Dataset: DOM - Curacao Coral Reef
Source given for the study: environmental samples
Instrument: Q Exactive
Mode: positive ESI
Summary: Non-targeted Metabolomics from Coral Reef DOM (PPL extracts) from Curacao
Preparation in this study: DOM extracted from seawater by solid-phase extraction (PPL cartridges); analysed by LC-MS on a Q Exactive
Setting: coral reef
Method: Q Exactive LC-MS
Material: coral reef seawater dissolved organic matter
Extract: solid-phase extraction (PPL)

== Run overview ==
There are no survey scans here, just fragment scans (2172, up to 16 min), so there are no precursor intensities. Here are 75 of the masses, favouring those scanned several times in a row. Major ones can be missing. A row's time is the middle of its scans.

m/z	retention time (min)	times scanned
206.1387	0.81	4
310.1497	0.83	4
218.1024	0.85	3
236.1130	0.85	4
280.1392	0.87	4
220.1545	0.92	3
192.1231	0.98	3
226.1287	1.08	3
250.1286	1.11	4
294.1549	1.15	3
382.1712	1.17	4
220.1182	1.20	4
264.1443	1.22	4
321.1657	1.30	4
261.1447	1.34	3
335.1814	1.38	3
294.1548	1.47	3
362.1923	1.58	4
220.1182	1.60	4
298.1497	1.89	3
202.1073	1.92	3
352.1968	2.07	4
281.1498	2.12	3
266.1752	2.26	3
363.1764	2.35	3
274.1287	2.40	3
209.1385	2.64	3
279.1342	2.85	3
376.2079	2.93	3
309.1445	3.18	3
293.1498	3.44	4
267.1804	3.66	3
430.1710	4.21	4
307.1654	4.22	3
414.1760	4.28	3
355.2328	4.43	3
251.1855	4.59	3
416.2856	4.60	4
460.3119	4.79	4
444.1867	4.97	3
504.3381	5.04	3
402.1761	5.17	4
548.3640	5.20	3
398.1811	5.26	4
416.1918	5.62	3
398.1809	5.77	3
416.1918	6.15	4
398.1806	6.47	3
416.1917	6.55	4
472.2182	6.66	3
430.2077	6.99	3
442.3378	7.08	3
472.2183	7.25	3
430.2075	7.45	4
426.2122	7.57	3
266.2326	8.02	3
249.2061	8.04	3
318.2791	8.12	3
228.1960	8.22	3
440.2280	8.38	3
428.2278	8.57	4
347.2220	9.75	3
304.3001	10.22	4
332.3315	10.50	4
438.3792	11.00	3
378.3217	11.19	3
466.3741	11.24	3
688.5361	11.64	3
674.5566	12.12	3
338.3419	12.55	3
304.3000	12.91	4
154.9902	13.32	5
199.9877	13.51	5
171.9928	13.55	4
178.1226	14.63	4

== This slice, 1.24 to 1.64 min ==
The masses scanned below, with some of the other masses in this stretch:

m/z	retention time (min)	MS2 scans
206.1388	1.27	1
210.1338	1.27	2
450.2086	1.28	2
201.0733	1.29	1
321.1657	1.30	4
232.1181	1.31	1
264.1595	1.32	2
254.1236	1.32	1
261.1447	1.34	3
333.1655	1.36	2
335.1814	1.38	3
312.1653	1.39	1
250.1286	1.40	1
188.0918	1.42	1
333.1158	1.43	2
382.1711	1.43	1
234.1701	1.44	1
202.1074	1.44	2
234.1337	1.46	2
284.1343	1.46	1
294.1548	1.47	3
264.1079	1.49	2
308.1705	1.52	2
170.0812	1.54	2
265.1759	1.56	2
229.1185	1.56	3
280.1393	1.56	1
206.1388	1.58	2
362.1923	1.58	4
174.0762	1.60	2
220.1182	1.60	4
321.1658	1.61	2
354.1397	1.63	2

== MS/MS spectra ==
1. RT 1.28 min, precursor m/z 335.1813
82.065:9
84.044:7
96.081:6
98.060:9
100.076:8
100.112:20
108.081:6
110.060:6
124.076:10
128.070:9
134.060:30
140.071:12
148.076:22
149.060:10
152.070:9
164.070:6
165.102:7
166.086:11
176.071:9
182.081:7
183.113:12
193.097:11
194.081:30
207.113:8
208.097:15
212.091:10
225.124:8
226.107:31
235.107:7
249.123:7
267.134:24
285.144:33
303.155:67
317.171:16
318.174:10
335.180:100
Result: Tentative composition C14H27N2O7+. Another ion of the same compound would help confirm this. (p = 0.70).
Peak formulas, by exact mass: 82.065 C5H8N+; 84.044 C4H6NO+; 96.081 C6H10N+; 98.060 C5H8NO+; 100.076 C5H10NO+; 100.112 C6H14N+; 108.081 C7H10N+; 110.060 C6H8NO+; 124.076 C7H10NO+; 128.070 C6H10NO2+; 134.060 C8H8NO+; 140.071 C7H10NO2+; 148.076 C9H10NO+; 149.060 C9H9O2+; 152.070 C8H10NO2+; 164.070 C9H10NO2+; 165.102 C9H13N2O+; 166.086 C9H12NO2+; 176.071 C10H10NO2+; 182.081 C9H12NO3+; 183.113 C9H15N2O2+; 207.113 C11H15N2O2+; 208.097 C11H14NO3+; 225.124 C11H17N2O3+; 226.107 C11H16NO4+; 235.107 C12H15N2O3+; 249.123 C13H17N2O3+; 267.134 C13H19N2O4+; 285.144 C13H21N2O5+; 303.155 C13H23N2O6+; 317.171 C14H25N2O6+; 335.180 C14H27N2O7+ precursor

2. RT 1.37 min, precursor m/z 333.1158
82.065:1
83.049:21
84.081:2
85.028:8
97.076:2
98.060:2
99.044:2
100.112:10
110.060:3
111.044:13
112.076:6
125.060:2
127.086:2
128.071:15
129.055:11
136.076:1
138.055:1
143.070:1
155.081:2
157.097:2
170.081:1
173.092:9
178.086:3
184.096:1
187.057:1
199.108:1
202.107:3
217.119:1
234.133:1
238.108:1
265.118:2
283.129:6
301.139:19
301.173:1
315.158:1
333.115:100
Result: Tentative composition C12H22NaO9+.

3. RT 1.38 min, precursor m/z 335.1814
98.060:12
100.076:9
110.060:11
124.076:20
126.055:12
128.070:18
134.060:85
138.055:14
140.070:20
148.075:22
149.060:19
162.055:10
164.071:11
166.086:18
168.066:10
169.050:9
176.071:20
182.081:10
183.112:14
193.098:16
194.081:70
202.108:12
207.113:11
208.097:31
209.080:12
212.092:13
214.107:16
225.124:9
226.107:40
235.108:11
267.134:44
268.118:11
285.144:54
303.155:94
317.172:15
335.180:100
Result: Tentative composition C14H27N2O7+. Another ion of the same compound would help confirm this. (p = 0.76).
Peak formulas, by exact mass: 98.060 C5H8NO+; 100.076 C5H10NO+; 110.060 C6H8NO+; 124.076 C7H10NO+; 126.055 C6H8NO2+; 128.070 C6H10NO2+; 134.060 C8H8NO+; 138.055 C7H8NO2+; 140.070 C7H10NO2+; 148.075 C9H10NO+; 149.060 C9H9O2+; 162.055 C9H8NO2+; 164.071 C9H10NO2+; 166.086 C9H12NO2+; 168.066 C8H10NO3+; 169.050 C8H9O4+; 176.071 C10H10NO2+; 182.081 C9H12NO3+; 183.112 C9H15N2O2+; 202.108 C9H16NO4+; 207.113 C11H15N2O2+; 208.097 C11H14NO3+; 209.080 C11H13O4+; 214.107 C10H16NO4+; 225.124 C11H17N2O3+; 226.107 C11H16NO4+; 235.108 C12H15N2O3+; 267.134 C13H19N2O4+; 268.118 C13H18NO5+; 285.144 C13H21N2O5+; 303.155 C13H23N2O6+; 335.180 C14H27N2O7+ precursor

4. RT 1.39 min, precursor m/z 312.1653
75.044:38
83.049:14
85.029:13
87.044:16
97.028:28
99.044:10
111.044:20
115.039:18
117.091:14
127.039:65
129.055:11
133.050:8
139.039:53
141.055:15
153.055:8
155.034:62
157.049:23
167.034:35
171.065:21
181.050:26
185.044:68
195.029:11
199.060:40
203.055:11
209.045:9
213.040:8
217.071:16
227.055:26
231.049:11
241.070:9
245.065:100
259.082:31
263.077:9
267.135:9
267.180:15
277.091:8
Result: The ion is C12H26NO8+. Another ion of the same compound would help confirm this. (p = 0.93).
Peak formulas, by exact mass: 75.044 C3H7O2+; 83.049 C5H7O+; 85.029 C4H5O2+; 87.044 C4H7O2+; 97.028 C5H5O2+; 99.044 C5H7O2+; 111.044 C6H7O2+; 115.039 C5H7O3+; 117.091 C6H13O2+; 127.039 C6H7O3+; 129.055 C6H9O3+; 133.050 C5H9O4+; 139.039 C7H7O3+; 141.055 C7H9O3+; 153.055 C8H9O3+; 155.034 C7H7O4+; 157.049 C7H9O4+; 167.034 C8H7O4+; 171.065 C8H11O4+; 181.050 C9H9O4+; 199.060 C9H11O5+; 217.071 C9H13O6+

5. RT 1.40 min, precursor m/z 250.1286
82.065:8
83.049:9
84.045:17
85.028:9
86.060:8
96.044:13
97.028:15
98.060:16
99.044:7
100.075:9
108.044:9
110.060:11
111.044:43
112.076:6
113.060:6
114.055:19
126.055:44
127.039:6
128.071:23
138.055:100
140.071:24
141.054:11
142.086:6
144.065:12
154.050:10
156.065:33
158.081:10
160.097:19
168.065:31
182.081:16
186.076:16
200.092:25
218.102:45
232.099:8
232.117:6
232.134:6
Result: C10H20NO6+; most likely C10H19NO6 as [M+H]+. No structure assigned. (p = 0.95). Class: Organooxygen compounds.
Peak formulas, by exact mass: 82.065 C5H8N+; 83.049 C5H7O+; 84.045 C4H6NO+; 85.028 C4H5O2+; 86.060 C4H8NO+; 96.044 C5H6NO+; 97.028 C5H5O2+; 98.060 C5H8NO+; 99.044 C5H7O2+; 100.075 C5H10NO+; 108.044 C6H6NO+; 110.060 C6H8NO+; 111.044 C6H7O2+; 112.076 C6H10NO+; 113.060 C6H9O2+; 114.055 C5H8NO2+; 126.055 C6H8NO2+; 127.039 C6H7O3+; 128.071 C6H10NO2+; 138.055 C7H8NO2+; 140.071 C7H10NO2+; 141.054 C7H9O3+; 142.086 C7H12NO2+; 144.065 C6H10NO3+; 154.050 C7H8NO3+; 156.065 C7H10NO3+; 158.081 C7H12NO3+; 160.097 C7H14NO3+; 168.065 C8H10NO3+; 182.081 C9H12NO3+; 186.076 C8H12NO4+; 200.092 C9H14NO4+; 218.102 C9H16NO5+; 232.117 C10H18NO5+

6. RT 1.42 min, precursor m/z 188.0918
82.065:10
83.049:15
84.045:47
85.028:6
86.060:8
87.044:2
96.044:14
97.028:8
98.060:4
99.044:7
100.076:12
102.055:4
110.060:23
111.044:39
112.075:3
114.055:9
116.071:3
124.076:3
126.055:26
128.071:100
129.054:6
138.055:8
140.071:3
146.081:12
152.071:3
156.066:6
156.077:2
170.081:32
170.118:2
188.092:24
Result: The ion is C8H14NO4+. (p = 1.00). Class: Organooxygen compounds. Possibly formed in the source.
Peak formulas, by exact mass: 82.065 C5H8N+; 83.049 C5H7O+; 84.045 C4H6NO+; 85.028 C4H5O2+; 86.060 C4H8NO+; 96.044 C5H6NO+; 97.028 C5H5O2+; 98.060 C5H8NO+; 99.044 C5H7O2+; 100.076 C5H10NO+; 110.060 C6H8NO+; 111.044 C6H7O2+; 114.055 C5H8NO2+; 126.055 C6H8NO2+; 128.071 C6H10NO2+; 129.054 C6H9O3+; 138.055 C7H8NO2+; 146.081 C6H12NO3+; 156.066 C7H10NO3+; 170.081 C8H12NO3+; 188.092 C8H14NO4+ precursor

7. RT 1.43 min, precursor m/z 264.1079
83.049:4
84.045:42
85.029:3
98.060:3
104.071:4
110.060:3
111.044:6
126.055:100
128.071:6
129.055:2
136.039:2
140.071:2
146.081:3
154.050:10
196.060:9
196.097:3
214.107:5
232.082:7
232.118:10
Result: C10H18NO7+; most likely C10H17NO7 as [M+H]+. No structure assigned. (p = 0.90).
Peak formulas, by exact mass: 84.045 C4H6NO+; 104.071 C4H10NO2+; 111.044 C6H7O2+; 126.055 C6H8NO2+; 128.071 C6H10NO2+; 154.050 C7H8NO3+; 196.060 C9H10NO4+; 232.082 C9H14NO6+

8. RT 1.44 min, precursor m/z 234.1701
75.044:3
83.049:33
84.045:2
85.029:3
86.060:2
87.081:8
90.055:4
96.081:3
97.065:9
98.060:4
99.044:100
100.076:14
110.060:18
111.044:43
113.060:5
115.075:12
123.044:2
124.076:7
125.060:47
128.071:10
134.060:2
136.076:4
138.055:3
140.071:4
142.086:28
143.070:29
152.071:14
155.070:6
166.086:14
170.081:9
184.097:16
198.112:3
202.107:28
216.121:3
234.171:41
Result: Tentative composition C11H24NO4+. (p = 0.67).
Peak formulas, by exact mass: 83.049 C5H7O+; 87.081 C5H11O+; 97.065 C6H9O+; 99.044 C5H7O2+; 100.076 C5H10NO+; 110.060 C6H8NO+; 111.044 C6H7O2+; 113.060 C6H9O2+; 115.075 C6H11O2+; 124.076 C7H10NO+; 125.060 C7H9O2+; 128.071 C6H10NO2+; 234.171 C11H24NO4+ precursor

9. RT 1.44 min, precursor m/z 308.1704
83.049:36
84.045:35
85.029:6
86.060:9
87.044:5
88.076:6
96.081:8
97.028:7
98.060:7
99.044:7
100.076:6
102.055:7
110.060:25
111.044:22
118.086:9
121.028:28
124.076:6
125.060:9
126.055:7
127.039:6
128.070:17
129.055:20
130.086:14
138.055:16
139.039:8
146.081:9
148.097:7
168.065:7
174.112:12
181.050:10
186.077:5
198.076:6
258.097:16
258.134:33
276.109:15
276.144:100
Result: Tentative composition C13H26NO7+. Another ion of the same compound would help confirm this. (p = 0.73).
Peak formulas, by exact mass: 83.049 C5H7O+; 84.045 C4H6NO+; 85.029 C4H5O2+; 86.060 C4H8NO+; 87.044 C4H7O2+; 88.076 C4H10NO+; 96.081 C6H10N+; 97.028 C5H5O2+; 98.060 C5H8NO+; 99.044 C5H7O2+; 100.076 C5H10NO+; 102.055 C4H8NO2+; 110.060 C6H8NO+; 111.044 C6H7O2+; 118.086 C5H12NO2+; 121.028 C7H5O2+; 124.076 C7H10NO+; 125.060 C7H9O2+; 126.055 C6H8NO2+; 127.039 C6H7O3+; 128.070 C6H10NO2+; 129.055 C6H9O3+; 130.086 C6H12NO2+; 138.055 C7H8NO2+; 139.039 C7H7O3+; 146.081 C6H12NO3+; 148.097 C6H14NO3+; 168.065 C8H10NO3+; 174.112 C8H16NO3+; 258.134 C12H20NO5+; 276.144 C12H22NO6+

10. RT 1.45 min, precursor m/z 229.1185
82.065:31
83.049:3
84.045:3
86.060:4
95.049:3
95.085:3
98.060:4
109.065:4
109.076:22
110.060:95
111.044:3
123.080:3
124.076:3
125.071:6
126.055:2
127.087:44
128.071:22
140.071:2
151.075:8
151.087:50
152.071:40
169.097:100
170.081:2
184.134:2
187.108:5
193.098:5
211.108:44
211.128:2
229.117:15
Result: The ion is C10H17N2O4+. (p = 1.00).
Peak formulas, by exact mass: 82.065 C5H8N+; 109.065 C7H9O+; 109.076 C6H9N2+; 110.060 C6H8NO+; 125.071 C6H9N2O+; 127.087 C6H11N2O+; 128.071 C6H10NO2+; 151.075 C9H11O2+; 151.087 C8H11N2O+; 152.071 C8H10NO2+; 169.097 C8H13N2O2+; 187.108 C8H15N2O3+; 193.098 C10H13N2O2+; 211.108 C10H15N2O3+; 229.117 C10H17N2O4+ precursor

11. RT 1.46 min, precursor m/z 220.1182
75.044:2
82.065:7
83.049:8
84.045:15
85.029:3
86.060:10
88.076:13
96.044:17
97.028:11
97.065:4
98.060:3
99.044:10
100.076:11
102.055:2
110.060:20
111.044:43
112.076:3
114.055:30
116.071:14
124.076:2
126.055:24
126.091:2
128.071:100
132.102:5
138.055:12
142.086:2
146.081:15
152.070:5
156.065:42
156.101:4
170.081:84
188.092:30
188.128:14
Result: The ion is C9H18NO5+. (p = 1.00). Class: Organooxygen compounds.
Peak formulas, by exact mass: 82.065 C5H8N+; 83.049 C5H7O+; 84.045 C4H6NO+; 86.060 C4H8NO+; 88.076 C4H10NO+; 96.044 C5H6NO+; 97.028 C5H5O2+; 99.044 C5H7O2+; 100.076 C5H10NO+; 110.060 C6H8NO+; 111.044 C6H7O2+; 114.055 C5H8NO2+; 116.071 C5H10NO2+; 126.055 C6H8NO2+; 128.071 C6H10NO2+; 132.102 C6H14NO2+; 138.055 C7H8NO2+; 146.081 C6H12NO3+; 152.070 C8H10NO2+; 156.065 C7H10NO3+; 156.101 C8H14NO2+; 170.081 C8H12NO3+; 188.092 C8H14NO4+

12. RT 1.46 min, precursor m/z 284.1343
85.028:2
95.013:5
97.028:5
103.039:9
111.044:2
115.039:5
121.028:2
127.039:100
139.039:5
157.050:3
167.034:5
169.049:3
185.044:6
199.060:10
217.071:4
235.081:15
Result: C10H22NO8+; most likely C10H18O8 as [M+NH4]+. No structure assigned. (p = 0.99). Class: Organooxygen compounds.
Peak formulas, by exact mass: 95.013 C5H3O2+; 97.028 C5H5O2+; 103.039 C4H7O3+; 115.039 C5H7O3+; 127.039 C6H7O3+; 139.039 C7H7O3+; 167.034 C8H7O4+; 185.044 C8H9O5+; 199.060 C9H11O5+; 235.081 C9H15O7+
Chance of each structure for C10H18O8 [M+NH4]+: COC(=O)C1(OC)CC(O)C(O)C(C(O)CO)O1 (in silico) 0.16; COC1(C(=O)O)CC(O)CC(C(O)C(O)CO)O1 0.04; something else 0.80

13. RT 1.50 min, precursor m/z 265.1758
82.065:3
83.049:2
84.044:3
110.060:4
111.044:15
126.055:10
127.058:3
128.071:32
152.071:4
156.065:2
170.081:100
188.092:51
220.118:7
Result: C11H25N2O5+; most likely C11H21NO5 as [M+NH4]+. No structure assigned. (p = 0.84).
Peak formulas, by exact mass: 110.060 C6H8NO+; 111.044 C6H7O2+; 126.055 C6H8NO2+; 128.071 C6H10NO2+; 170.081 C8H12NO3+; 188.092 C8H14NO4+; 220.118 C9H18NO5+

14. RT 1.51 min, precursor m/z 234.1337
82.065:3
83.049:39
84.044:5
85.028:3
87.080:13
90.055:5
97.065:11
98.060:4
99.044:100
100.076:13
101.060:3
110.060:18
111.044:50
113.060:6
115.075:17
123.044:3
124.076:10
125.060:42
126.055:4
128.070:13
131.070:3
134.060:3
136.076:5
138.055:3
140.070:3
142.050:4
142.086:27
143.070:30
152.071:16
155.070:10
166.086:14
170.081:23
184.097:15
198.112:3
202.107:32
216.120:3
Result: Tentatively N-(4-hydroxy-2,5-dimethoxy-6-methyloxan-3-yl)acetamide, COC1OC(C)C(OC)C(O)C1NC(C)=O or a related isomer (C10H19NO5, [M+H]+). (p = 0.51). Class: Organooxygen compounds.
Peak formulas, by exact mass: 83.049 C5H7O+; 84.044 C4H6NO+; 87.080 C5H11O+; 90.055 C3H8NO2+; 97.065 C6H9O+; 98.060 C5H8NO+; 99.044 C5H7O2+; 100.076 C5H10NO+; 110.060 C6H8NO+; 111.044 C6H7O2+; 113.060 C6H9O2+; 115.075 C6H11O2+; 124.076 C7H10NO+; 125.060 C7H9O2+; 126.055 C6H8NO2+; 128.070 C6H10NO2+; 136.076 C8H10NO+; 142.086 C7H12NO2+; 143.070 C7H11O3+; 152.071 C8H10NO2+; 155.070 C8H11O3+; 166.086 C9H12NO2+; 170.081 C8H12NO3+; 184.097 C9H14NO3+; 202.107 C9H16NO4+

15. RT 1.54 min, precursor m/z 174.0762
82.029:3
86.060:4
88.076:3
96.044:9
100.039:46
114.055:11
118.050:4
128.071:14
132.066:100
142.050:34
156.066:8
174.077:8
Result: C7H12NO4+; most likely C7H11NO4 as [M+H]+. No structure assigned. (p = 0.90).
Peak formulas, by exact mass: 86.060 C4H8NO+; 96.044 C5H6NO+; 100.039 C4H6NO2+; 114.055 C5H8NO2+; 128.071 C6H10NO2+; 132.066 C5H10NO3+; 142.050 C6H8NO3+; 156.066 C7H10NO3+; 174.077 C7H12NO4+ precursor

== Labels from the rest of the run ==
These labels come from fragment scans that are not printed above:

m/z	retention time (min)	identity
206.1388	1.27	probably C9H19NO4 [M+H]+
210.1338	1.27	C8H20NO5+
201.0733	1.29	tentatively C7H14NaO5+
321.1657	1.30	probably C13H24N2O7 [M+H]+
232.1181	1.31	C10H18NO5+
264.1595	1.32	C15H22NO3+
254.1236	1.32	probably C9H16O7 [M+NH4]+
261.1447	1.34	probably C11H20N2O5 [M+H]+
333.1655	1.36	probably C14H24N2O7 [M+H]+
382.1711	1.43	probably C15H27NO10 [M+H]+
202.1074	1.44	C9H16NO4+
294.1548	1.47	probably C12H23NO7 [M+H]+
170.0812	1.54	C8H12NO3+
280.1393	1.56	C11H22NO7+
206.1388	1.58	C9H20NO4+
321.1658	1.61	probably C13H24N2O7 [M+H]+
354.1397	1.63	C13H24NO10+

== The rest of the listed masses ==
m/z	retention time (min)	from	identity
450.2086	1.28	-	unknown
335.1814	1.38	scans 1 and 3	tentatively C14H27N2O7+
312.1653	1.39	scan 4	probably C12H26NO8+
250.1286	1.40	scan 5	probably C10H19NO6 [M+H]+
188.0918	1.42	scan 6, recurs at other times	C8H14NO4+ (perhaps background, or a peak's tail)
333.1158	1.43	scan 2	tentatively C12H22NaO9+
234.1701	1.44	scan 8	tentatively C11H24NO4+
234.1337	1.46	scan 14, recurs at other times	tentatively N-(4-hydroxy-2,5-dimethoxy-6-methyloxan-3-yl)acetamide or an isomer, C10H19NO5 [M+H]+ (perhaps background, or a peak's tail)
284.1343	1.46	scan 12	probably C10H18O8 [M+NH4]+
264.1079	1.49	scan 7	probably C10H17NO7 [M+H]+
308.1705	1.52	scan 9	tentatively C13H26NO7+, in a PEG-type series, so probably a contaminant
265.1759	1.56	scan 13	probably C11H21NO5 [M+NH4]+
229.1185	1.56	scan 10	C10H17N2O4+
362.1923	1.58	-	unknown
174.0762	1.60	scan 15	probably C7H11NO4 [M+H]+
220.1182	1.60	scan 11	C9H18NO5+, in a PEG-type series, so probably a contaminant